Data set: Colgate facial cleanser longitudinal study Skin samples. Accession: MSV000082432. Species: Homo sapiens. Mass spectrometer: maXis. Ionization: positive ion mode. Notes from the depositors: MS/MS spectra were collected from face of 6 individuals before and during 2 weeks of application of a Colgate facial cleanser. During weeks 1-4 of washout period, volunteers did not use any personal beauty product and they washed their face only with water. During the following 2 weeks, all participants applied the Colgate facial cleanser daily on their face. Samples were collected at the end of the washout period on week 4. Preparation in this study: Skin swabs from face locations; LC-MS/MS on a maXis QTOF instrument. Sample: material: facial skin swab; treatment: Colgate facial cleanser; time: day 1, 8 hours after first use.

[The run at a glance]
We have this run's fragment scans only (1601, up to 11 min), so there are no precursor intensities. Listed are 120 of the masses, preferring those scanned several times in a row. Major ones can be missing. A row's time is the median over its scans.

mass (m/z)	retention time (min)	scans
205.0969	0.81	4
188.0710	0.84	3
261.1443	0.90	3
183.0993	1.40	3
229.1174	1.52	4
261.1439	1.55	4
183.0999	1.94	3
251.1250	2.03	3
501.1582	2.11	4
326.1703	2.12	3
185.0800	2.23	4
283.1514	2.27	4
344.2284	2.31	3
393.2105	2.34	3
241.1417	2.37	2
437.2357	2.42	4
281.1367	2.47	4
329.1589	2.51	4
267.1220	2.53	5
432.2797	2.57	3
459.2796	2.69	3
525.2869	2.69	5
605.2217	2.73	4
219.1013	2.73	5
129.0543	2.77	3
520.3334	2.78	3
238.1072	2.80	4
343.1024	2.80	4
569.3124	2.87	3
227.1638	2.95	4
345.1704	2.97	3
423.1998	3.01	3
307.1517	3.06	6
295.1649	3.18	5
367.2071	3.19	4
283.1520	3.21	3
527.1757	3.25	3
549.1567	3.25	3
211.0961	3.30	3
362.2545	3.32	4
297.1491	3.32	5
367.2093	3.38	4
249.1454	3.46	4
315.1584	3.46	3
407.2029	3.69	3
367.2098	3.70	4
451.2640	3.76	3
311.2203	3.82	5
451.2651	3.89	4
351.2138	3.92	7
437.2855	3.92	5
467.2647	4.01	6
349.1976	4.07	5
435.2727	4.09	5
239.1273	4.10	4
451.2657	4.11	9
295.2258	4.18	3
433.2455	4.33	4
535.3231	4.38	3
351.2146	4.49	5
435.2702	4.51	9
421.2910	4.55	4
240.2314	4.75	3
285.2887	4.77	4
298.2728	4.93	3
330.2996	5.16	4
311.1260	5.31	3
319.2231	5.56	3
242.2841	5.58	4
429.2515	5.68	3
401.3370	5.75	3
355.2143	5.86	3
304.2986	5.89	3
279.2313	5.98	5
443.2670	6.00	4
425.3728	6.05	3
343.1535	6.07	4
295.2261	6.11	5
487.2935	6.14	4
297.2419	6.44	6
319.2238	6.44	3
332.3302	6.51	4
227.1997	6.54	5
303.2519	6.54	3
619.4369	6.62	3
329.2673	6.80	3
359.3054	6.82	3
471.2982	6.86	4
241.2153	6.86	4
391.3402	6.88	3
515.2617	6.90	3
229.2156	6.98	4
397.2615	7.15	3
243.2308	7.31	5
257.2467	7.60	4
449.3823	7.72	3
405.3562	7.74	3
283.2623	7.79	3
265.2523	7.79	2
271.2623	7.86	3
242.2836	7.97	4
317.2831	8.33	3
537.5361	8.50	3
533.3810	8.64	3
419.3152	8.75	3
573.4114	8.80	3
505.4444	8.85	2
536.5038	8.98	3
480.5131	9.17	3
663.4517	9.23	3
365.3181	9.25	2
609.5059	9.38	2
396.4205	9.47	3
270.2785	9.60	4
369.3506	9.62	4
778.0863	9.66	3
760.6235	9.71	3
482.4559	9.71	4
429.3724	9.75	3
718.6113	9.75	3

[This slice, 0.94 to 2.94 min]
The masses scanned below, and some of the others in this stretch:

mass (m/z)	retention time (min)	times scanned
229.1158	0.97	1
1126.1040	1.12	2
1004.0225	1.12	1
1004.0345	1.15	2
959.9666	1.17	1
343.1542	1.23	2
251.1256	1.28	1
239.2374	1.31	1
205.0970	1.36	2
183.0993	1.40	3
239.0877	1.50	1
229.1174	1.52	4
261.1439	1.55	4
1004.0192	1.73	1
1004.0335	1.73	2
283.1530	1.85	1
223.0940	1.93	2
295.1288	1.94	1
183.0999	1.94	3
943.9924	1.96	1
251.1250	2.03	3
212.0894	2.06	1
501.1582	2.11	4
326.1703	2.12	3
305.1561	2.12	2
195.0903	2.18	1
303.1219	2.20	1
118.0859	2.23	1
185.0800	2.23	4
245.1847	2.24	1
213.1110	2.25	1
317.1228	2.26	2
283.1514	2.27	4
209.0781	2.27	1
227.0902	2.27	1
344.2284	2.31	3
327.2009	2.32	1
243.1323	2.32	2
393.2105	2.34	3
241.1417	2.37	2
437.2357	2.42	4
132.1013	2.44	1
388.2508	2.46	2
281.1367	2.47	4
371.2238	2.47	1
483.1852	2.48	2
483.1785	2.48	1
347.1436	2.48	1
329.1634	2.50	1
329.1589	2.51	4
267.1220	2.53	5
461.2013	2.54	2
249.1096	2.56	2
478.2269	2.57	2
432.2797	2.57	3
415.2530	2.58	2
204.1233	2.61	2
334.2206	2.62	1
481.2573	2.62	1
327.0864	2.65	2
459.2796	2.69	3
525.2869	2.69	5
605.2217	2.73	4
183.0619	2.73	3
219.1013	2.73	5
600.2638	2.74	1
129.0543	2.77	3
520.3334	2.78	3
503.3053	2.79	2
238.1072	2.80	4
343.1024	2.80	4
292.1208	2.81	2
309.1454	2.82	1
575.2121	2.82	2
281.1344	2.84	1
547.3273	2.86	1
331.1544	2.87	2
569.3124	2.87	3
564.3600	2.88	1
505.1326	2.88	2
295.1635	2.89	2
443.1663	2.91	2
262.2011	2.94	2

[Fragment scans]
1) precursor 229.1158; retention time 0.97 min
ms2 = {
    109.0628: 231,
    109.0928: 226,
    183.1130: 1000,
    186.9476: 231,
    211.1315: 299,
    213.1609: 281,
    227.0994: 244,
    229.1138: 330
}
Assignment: Ion formula C10H17N2O4+; adduct and structure open. This scan alone may not settle the call.

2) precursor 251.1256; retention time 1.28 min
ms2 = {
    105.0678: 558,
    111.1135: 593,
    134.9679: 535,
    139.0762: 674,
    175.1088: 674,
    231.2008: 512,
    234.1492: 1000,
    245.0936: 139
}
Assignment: Ion formula probably C12H20NaO4+. This scan alone may not settle the call.

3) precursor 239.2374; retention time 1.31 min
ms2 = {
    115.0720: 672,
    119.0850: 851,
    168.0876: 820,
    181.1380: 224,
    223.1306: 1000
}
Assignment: Ion formula probably C16H31O+. This scan alone may not settle the call.

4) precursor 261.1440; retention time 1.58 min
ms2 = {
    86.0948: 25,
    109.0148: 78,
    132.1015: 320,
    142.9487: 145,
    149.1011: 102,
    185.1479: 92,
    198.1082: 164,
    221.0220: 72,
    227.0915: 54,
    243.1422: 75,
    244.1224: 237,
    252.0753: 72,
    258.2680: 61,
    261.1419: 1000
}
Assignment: Tentatively gamma-Glutamylleucine, CC(C)CC(NC(=O)CCC(N)C(=O)O)C(=O)O or a related isomer (C11H20N2O5, [M+H]+).

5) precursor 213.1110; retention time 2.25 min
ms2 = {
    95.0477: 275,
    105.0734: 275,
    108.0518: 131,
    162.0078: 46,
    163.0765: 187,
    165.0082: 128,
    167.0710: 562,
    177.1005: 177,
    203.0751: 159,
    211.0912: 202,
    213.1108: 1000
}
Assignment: Ion formula probably C11H17O4+.

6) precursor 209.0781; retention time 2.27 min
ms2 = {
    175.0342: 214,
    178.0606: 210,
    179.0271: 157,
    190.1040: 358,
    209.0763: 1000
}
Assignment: Ion formula probably C9H14NaO4+. This scan alone may not settle the call.

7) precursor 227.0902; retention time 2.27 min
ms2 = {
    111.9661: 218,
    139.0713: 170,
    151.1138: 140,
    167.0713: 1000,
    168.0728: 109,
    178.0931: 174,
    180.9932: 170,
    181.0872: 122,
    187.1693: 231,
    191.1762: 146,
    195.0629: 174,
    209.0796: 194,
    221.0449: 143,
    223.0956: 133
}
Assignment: Mass differences fit H2O to 209.0796, CH4O to 195.0629. Candidate ion formulas, none certain: C11H15O5+ 0.33. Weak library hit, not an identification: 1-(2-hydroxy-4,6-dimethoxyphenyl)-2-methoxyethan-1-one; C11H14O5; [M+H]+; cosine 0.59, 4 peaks.

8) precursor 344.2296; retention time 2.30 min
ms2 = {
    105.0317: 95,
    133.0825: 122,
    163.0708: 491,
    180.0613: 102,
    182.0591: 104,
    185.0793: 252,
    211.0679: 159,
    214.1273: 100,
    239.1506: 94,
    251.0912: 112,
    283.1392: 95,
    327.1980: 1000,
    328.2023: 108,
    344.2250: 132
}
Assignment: Ion formula probably C14H34NO8+. This scan alone may not settle the call.

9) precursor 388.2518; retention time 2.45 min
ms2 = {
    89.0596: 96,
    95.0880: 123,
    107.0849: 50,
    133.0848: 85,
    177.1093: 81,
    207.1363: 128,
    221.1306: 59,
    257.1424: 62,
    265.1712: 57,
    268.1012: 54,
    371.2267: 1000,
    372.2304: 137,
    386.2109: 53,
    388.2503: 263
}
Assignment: Likely Octaethylene glycol, OCCOCCOCCOCCOCCOCCOCCOCCO (C16H34O9, [M+NH4]+). Class: Organooxygen compounds. This scan alone may not settle the call.
Annotated peaks:
- 89.0596: C4H9O2+ (*CCOCCO)
- 107.0849: C8H11+
- 133.0848: C6H13O3+ (*CCOCCOCCO)
- 207.1363: C13H19O2+
- 371.2267: C16H35O9+ loss of NH3
- 388.2503: C16H38NO9+ (precursor)
Structure candidates for C16H34O9 [M+NH4]+, most likely first:
- Octaethylene glycol, OCCOCCOCCOCCOCCOCCOCCOCCO: 82%
- none of these: 18%

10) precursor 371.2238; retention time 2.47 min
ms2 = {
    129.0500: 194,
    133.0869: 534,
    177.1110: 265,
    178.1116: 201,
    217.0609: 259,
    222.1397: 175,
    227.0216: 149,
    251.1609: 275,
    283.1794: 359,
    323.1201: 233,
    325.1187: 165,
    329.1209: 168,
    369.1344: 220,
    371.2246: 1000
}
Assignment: Elutes with scan 9, and the two masses fit one molecule, C16H34O9, as [M+NH4]+ there and [M+H]+ here. So this ion is probably C16H35O9+.

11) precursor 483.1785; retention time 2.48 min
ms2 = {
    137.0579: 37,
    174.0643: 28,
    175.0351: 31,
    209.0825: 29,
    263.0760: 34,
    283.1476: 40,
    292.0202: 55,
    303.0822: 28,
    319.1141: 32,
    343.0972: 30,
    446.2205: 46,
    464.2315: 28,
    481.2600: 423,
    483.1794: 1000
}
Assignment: Ion formula probably C21H32NaO11+. Another ion of the same compound would help confirm this.

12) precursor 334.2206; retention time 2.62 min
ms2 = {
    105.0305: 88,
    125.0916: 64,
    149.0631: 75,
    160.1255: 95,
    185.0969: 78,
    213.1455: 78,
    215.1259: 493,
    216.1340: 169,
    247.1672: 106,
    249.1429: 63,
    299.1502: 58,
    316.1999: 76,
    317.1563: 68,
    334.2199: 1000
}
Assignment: Candidate ion formulas, none certain: C16H32NO6+ 0.15.

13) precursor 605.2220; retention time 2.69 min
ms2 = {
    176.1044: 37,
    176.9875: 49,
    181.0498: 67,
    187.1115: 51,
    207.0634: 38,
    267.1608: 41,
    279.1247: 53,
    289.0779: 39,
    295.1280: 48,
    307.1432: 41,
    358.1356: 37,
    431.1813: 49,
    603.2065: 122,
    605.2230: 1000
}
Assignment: Ion formula probably C28H38NaO13+. This scan alone may not settle the call.
Annotated peaks:
- 181.0498: C9H9O4+
- 187.1115: C13H15O+
- 267.1608: C15H23O4+
- 289.0779: C8H17O11+
- 295.1280: C17H20NaO3+
- 605.2230: C28H38NaO13+ (precursor)

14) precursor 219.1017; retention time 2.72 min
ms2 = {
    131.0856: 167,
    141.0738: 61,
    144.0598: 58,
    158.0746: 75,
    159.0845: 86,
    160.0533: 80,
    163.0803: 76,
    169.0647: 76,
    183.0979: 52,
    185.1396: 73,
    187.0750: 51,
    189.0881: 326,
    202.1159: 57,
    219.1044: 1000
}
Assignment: Mass differences fit CH4O to 187.0750. Small ions: 131.0856 C10H11+.

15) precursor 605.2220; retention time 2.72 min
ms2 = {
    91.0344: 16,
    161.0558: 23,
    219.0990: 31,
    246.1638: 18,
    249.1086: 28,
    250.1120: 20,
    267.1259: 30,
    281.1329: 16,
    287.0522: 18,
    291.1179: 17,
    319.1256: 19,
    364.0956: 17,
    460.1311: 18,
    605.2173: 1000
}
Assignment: Tentatively Lyoniresinol 9'-glucoside, COc1cc(C2c3c(cc(OC)c(O)c3OC)CC(CO)C2COC2OC(CO)C(O)C(O)C2O)cc(OC)c1O or a related isomer (C28H38O13, [M+Na]+). This scan alone may not settle the call.
Annotated peaks:
- 161.0558: C8H10NaO2+
- 219.0990: C11H16NaO3+
- 249.1086: C12H18NaO4+
- 281.1329: C22H17+
- 319.1256: C10H23O11+
- 605.2173: C28H38NaO13+ (precursor)

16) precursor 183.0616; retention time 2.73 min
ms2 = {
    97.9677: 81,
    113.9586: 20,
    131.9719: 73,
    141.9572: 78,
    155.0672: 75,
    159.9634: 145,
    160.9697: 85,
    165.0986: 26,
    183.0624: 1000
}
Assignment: Likely inorganic or metal-containing ion. This scan alone may not settle the call.

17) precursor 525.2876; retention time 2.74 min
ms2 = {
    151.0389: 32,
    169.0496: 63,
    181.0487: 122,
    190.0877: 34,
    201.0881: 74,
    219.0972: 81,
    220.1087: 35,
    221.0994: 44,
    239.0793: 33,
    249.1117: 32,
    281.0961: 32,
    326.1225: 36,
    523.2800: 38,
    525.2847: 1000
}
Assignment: Likely undecaethylene glycol, OCCOCCOCCOCCOCCOCCOCCOCCOCCOCCOCCO (C22H46O12, [M+Na]+). Class: Organooxygen compounds. Another ion of the same compound would help confirm this.
Annotated peaks:
- 151.0389: C8H7O3+
- 169.0496: C8H9O4+
- 181.0487: C9H9O4+
- 249.1117: C14H17O4+

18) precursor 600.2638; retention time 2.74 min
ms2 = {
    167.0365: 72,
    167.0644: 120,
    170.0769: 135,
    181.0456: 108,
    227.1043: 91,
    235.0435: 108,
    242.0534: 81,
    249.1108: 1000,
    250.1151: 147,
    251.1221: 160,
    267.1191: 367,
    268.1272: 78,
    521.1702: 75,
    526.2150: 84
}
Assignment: Elutes with scan 15, and the two masses fit one molecule, C28H38O13, as [M+Na]+ there and [M+NH4]+ here. Tentatively Lyoniresinol 9'-glucoside, COc1cc(C2c3c(cc(OC)c(O)c3OC)CC(CO)C2COC2OC(CO)C(O)C(O)C2O)cc(OC)c1O or a related isomer (C28H38O13, [M+NH4]+). Class: Lignan glycosides.
Annotated peaks:
- 235.0435: C8H11O8+
- 249.1108: C14H17O4+

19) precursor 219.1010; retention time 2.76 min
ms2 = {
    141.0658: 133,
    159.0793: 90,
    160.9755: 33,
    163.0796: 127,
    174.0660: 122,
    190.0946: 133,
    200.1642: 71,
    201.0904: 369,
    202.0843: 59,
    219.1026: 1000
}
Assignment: Ion C13H15O3+, likely [M+H]+ of C13H14O3; structure open.
Annotated peaks:
- 159.0793: C11H11O+ loss of C2H4O2
- 201.0904: C13H13O2+ loss of H2O
- 219.1026: C13H15O3+ (precursor)
Structure candidates for C13H14O3 [M+H]+, most likely first:
- (6,8-dimethoxynaphthalen-2-yl)methanol, COc1cc(OC)c2cc(CO)ccc2c1: 11%
- none of these: 89%

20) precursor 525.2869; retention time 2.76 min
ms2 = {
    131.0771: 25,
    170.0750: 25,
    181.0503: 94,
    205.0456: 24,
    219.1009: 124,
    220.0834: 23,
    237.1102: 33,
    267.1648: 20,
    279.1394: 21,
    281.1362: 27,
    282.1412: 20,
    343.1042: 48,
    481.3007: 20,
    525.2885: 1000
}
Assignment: Ion formula C22H46NaO12+; adduct and structure open. Another ion of the same compound would help confirm this.

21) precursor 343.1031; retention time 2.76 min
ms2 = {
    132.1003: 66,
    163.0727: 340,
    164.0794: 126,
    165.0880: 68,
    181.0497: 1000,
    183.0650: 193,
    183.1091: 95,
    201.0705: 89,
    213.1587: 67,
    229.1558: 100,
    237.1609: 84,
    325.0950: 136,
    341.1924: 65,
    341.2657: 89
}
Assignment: Ion C15H19O9+, likely [M+H]+ of C15H18O9; structure open. This scan alone may not settle the call.
Annotated peaks:
- 181.0497: C9H9O4+ loss of C6H10O5
- 183.0650: C9H11O4+ loss of C6H8O5

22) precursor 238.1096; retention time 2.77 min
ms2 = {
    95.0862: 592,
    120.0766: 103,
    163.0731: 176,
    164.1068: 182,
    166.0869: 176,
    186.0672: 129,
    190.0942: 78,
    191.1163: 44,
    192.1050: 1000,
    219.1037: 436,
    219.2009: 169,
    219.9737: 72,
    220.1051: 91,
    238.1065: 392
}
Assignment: Mass differences fit CH2O2 to 192.1050. Small ions: 95.0862 C7H11+.

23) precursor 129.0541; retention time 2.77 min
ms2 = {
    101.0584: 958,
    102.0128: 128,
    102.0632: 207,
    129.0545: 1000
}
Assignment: Ion C6H9O3+, likely [M+H]+ of C6H8O3; structure open.
Annotated peaks:
- 101.0584: C5H9O2+ loss of CO
- 129.0545: C6H9O3+ (precursor)
Structure candidates for C6H8O3 [M+H]+, most likely first:
- Furaneol, CC1=C(O)C(=O)C(C)O1: 37%
- 5-hydroxy-3,4-dimethyl-3H-furan-2-one, CC1=C(O)OC(=O)C1C: 4%
- none of these: 59%

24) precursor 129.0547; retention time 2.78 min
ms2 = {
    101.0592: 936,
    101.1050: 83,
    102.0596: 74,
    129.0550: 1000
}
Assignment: Ion formula probably C6H9O3+.
Annotated peaks:
- 101.0592: C5H9O2+ loss of CO
- 129.0550: C6H9O3+ (precursor)
Structure candidates for C6H8O3 [M+H]+, most likely first:
- 4-methoxy-2-methyl-2H-furan-5-one, COC1=CC(C)OC1=O: 13%
- 5,6-dimethyl-1,4-dioxin-2-one, CC1=C(C)OC(=O)CO1: 5%
- none of these: 82%

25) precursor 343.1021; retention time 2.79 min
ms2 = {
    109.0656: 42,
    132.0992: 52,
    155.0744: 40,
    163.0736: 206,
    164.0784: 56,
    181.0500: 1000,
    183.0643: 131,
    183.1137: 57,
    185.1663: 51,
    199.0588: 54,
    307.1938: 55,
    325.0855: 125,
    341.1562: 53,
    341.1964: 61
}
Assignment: Ion formula probably C15H19O9+.
Annotated peaks:
- 109.0656: C7H9O+
- 181.0500: C9H9O4+ loss of C6H10O5
- 183.0643: C9H11O4+ loss of C6H8O5
- 199.0588: C9H11O5+ loss of C6H8O4

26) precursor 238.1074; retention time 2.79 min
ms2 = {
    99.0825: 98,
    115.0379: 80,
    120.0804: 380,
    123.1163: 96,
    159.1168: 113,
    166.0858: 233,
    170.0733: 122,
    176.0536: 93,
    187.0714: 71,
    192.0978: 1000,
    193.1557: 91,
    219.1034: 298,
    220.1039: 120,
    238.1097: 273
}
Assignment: [M+H]+ of C12H15NO4; best candidate, uncertain: N-lactoyl-phenylalanine, CC(O)C(=O)NC(Cc1ccccc1)C(=O)O. Some main peaks are unassigned, so the spectrum may be mixed.

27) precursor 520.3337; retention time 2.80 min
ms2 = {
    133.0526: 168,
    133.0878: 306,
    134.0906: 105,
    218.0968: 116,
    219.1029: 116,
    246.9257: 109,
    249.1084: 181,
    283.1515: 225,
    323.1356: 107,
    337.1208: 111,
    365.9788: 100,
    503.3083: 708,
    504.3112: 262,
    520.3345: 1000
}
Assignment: Ion formula C22H50NO12+; adduct and structure open. Class: Organooxygen compounds. This scan alone may not settle the call.
Annotated peaks:
- 218.0968: C16H12N+
- 219.1029: C13H15O3+
- 283.1515: C15H23O5+
- 503.3083: C22H47O12+ loss of NH3
- 520.3345: C22H50NO12+ (precursor)

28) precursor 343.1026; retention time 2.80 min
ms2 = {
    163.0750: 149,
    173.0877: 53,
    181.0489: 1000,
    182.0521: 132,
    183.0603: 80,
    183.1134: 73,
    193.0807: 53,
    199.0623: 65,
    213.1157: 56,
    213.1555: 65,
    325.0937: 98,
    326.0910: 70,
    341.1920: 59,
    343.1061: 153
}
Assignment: Ion C15H19O9+, likely [M+H]+ of C15H18O9; structure open. This scan alone may not settle the call.
Annotated peaks:
- 163.0750: C10H11O2+ loss of C5H8O7
- 181.0489: C9H9O4+ loss of C6H10O5
- 325.0937: C15H17O8+ loss of H2O

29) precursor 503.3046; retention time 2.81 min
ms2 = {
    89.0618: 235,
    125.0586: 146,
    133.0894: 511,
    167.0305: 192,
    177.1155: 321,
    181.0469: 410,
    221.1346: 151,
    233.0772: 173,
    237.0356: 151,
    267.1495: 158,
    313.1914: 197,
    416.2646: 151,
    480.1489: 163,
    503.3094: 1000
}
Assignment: Ion formula C22H47O12+; adduct and structure open. This scan alone may not settle the call. Some main peaks are unassigned, so the spectrum may be mixed.

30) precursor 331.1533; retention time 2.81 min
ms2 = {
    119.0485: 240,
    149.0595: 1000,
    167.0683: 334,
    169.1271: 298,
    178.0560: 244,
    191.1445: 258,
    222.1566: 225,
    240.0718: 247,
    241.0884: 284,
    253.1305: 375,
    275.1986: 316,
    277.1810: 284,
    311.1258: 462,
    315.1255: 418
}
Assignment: Ion C19H23O5+, likely [M+H]+ of C19H22O5; structure open. Some main peaks are unassigned, so the spectrum may be mixed.

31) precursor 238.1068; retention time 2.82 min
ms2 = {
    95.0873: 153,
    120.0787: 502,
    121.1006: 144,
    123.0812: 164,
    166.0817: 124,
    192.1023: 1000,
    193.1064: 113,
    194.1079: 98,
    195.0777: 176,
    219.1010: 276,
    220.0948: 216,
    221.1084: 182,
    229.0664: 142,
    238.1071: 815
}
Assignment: [M+H]+ of C12H15NO4; best candidate, uncertain: N-lactoyl-phenylalanine, CC(O)C(=O)NC(Cc1ccccc1)C(=O)O. Class: Carboxylic acids and derivatives.
Annotated peaks:
- 121.1006: C9H13+ loss of C3H3NO4
- 123.0812: C8H11O+ loss of C4H5NO3
- 192.1023: C11H14NO2+ loss of CH2O2
- 220.0948: C12H14NO3+ loss of H2O
- 238.1071: C12H16NO4+ (precursor)
Structure candidates for C12H15NO4 [M+H]+, most likely first:
- N-lactoyl-phenylalanine, CC(O)C(=O)NC(Cc1ccccc1)C(=O)O: 57%
- none of these: 43%

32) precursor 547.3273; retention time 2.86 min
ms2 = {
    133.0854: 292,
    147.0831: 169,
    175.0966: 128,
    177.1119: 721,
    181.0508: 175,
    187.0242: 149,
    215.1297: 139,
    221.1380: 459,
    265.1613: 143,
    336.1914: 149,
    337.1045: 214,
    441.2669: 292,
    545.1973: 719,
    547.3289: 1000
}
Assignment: Ion formula probably C24H51O13+. This scan alone may not settle the call.

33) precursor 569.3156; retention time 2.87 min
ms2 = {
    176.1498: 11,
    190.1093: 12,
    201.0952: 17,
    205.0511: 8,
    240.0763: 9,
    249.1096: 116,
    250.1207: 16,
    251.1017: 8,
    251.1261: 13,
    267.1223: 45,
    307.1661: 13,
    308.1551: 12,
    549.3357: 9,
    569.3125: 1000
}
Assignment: [M+Na]+ of C24H50O13; best candidate, uncertain: dodecaethylene glycol, OCCOCCOCCOCCOCCOCCOCCOCCOCCOCCOCCOCCO. Another ion of the same compound would help confirm this.
Annotated peaks:
- 267.1223: C14H19O5+
- 569.3125: C24H50NaO13+ (precursor)

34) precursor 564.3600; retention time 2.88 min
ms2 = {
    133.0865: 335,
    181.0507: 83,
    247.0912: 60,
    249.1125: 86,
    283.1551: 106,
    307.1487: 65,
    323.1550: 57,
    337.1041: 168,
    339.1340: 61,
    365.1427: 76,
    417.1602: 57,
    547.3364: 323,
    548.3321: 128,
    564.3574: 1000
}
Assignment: Appears at about the same time as scan 33, and together they fit one molecule, C24H50O13, as [M+Na]+ there and [M+NH4]+ here. Likely dodecaethylene glycol, OCCOCCOCCOCCOCCOCCOCCOCCOCCOCCOCCOCCO (C24H50O13, [M+NH4]+).

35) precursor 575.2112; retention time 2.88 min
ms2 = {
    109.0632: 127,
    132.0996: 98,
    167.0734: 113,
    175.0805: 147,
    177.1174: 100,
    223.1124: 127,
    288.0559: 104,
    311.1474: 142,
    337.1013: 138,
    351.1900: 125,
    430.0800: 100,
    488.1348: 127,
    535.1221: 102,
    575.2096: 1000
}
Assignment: Ion formula probably C27H36NaO12+. This scan alone may not settle the call.

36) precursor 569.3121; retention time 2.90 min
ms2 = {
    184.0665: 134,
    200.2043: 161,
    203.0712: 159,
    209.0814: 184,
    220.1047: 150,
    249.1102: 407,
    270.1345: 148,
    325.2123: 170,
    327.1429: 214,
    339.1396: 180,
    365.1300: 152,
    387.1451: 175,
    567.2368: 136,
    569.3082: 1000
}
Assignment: Comes out with scan 34, and together they fit one molecule, C24H50O13, as [M+NH4]+ there and [M+Na]+ here. So this ion is probably C24H50NaO13+.

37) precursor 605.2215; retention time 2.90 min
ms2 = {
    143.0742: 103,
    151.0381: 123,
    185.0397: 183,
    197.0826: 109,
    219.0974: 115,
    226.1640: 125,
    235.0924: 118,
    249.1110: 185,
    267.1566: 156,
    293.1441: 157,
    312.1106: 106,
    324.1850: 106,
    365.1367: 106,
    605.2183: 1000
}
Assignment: Tentatively Lyoniresinol 9'-glucoside, COc1cc(C2c3c(cc(OC)c(O)c3OC)CC(CO)C2COC2OC(CO)C(O)C(O)C2O)cc(OC)c1O or a related isomer (C28H38O13, [M+Na]+). This scan alone may not settle the call.
Annotated peaks:
- 151.0381: C8H7O3+
- 219.0974: C11H16NaO3+
- 235.0924: C11H16NaO4+
- 365.1367: C20H22NaO5+
- 605.2183: C28H38NaO13+ (precursor)
Structure candidates for C28H38O13 [M+Na]+, most likely first:
- Lyoniresinol 9'-glucoside, COc1cc(C2c3c(cc(OC)c(O)c3OC)CC(CO)C2COC2OC(CO)C(O)C(O)C2O)cc(OC)c1O: 33%
- none of these: 67%

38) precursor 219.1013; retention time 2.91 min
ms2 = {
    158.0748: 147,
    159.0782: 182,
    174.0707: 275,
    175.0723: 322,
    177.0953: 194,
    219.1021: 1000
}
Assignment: Ion C13H15O3+, likely [M+H]+ of C13H14O3; structure open. Some main peaks are unassigned, so the spectrum may be mixed.

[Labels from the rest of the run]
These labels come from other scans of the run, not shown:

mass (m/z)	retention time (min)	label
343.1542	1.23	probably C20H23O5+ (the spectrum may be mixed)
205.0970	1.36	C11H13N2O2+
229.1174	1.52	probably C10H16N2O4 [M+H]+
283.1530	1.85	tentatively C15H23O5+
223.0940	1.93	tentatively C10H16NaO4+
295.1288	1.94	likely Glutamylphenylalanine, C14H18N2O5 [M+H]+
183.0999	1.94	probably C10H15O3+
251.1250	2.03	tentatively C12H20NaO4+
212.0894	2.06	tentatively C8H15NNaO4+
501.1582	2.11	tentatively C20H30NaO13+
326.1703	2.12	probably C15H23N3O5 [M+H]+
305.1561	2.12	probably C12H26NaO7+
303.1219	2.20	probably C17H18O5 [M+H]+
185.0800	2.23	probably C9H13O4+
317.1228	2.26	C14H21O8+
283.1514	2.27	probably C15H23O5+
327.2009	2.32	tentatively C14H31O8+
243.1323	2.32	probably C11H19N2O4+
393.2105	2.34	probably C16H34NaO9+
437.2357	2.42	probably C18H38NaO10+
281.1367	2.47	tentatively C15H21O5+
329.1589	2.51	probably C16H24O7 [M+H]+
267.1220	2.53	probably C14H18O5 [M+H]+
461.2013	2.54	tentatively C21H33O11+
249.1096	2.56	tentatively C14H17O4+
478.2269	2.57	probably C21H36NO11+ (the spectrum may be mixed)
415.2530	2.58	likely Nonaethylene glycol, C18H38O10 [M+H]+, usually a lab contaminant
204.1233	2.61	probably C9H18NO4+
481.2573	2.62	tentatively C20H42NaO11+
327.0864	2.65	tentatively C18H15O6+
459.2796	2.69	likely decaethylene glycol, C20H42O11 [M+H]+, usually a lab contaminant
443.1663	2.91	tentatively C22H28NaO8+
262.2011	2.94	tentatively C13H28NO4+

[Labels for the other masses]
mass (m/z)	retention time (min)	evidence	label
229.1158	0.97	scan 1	probably C10H17N2O4+
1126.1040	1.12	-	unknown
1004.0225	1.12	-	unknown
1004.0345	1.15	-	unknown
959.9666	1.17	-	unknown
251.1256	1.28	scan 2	tentatively C12H20NaO4+
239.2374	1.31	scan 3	tentatively C16H31O+
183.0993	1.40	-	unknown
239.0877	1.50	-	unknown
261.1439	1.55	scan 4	tentatively gamma-Glutamylleucine or an isomer, C11H20N2O5 [M+H]+
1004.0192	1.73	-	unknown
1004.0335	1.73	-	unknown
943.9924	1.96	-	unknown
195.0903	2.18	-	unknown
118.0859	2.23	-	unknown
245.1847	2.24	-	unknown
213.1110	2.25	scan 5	tentatively C11H17O4+
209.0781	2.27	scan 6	tentatively C9H14NaO4+
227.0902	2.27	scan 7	unknown
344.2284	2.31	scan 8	tentatively C14H34NO8+
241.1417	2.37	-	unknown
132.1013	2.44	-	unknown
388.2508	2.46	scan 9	likely Octaethylene glycol, C16H34O9 [M+NH4]+, usually a lab contaminant
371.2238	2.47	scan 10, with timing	probably [M+H]+ of the molecule that gives 388.2508 (likely Octaethylene glycol), usually a lab contaminant
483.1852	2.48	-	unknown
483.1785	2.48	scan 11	tentatively C21H32NaO11+
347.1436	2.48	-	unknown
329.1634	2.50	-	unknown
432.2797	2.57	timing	probably [M+NH4]+ of the molecule that gives 415.2530 (likely Nonaethylene glycol), usually a lab contaminant
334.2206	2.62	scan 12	unknown
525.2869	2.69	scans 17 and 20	likely undecaethylene glycol, C22H46O12 [M+Na]+, usually a lab contaminant
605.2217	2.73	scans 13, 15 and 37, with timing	probably [M+Na]+ of the molecule that gives 600.2638 (tentatively Lyoniresinol 9'-glucoside or an isomer)
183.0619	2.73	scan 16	probably an inorganic or metal-containing ion
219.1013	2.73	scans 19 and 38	probably C13H14O3 [M+H]+
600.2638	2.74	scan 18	tentatively Lyoniresinol 9'-glucoside or an isomer, C28H38O13 [M+NH4]+
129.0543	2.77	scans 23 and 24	probably C6H8O3 [M+H]+
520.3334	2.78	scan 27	probably C22H50NO12+
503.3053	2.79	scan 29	probably C22H47O12+ (the spectrum may be mixed), in a PEG-type series, so probably a contaminant
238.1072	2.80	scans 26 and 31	tentatively N-lactoyl-phenylalanine, C12H15NO4 [M+H]+ (the spectrum may be mixed)
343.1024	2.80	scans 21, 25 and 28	probably C15H18O9 [M+H]+
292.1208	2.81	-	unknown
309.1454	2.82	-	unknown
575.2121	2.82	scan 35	tentatively C27H36NaO12+
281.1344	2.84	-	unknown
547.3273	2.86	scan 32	tentatively C24H51O13+
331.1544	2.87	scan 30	probably C19H22O5 [M+H]+ (the spectrum may be mixed)
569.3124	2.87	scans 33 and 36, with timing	probably [M+Na]+ of the molecule that gives 564.3600 (likely dodecaethylene glycol), usually a lab contaminant
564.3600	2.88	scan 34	likely dodecaethylene glycol, C24H50O13 [M+NH4]+, usually a lab contaminant
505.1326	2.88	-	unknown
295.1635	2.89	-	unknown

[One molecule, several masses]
- At 2.46 min, 2 masses probably come from one molecule, likely Octaethylene glycol (C16H34O9), usually a lab contaminant: 388.2508 [M+NH4]+ and 371.2238 [M+H]+.
- At 2.58 min, 2 masses probably come from one molecule, likely Nonaethylene glycol (C18H38O10), usually a lab contaminant: 415.2530 [M+H]+ and 432.2797 [M+NH4]+.
- At 2.74 min, 2 masses probably come from one molecule, tentatively Lyoniresinol 9'-glucoside or an isomer (C28H38O13): 600.2638 [M+NH4]+ and 605.2217 [M+Na]+.
- At 2.88 min, 2 masses probably come from one molecule, likely dodecaethylene glycol (C24H50O13), usually a lab contaminant: 564.3600 [M+NH4]+ and 569.3124 [M+Na]+.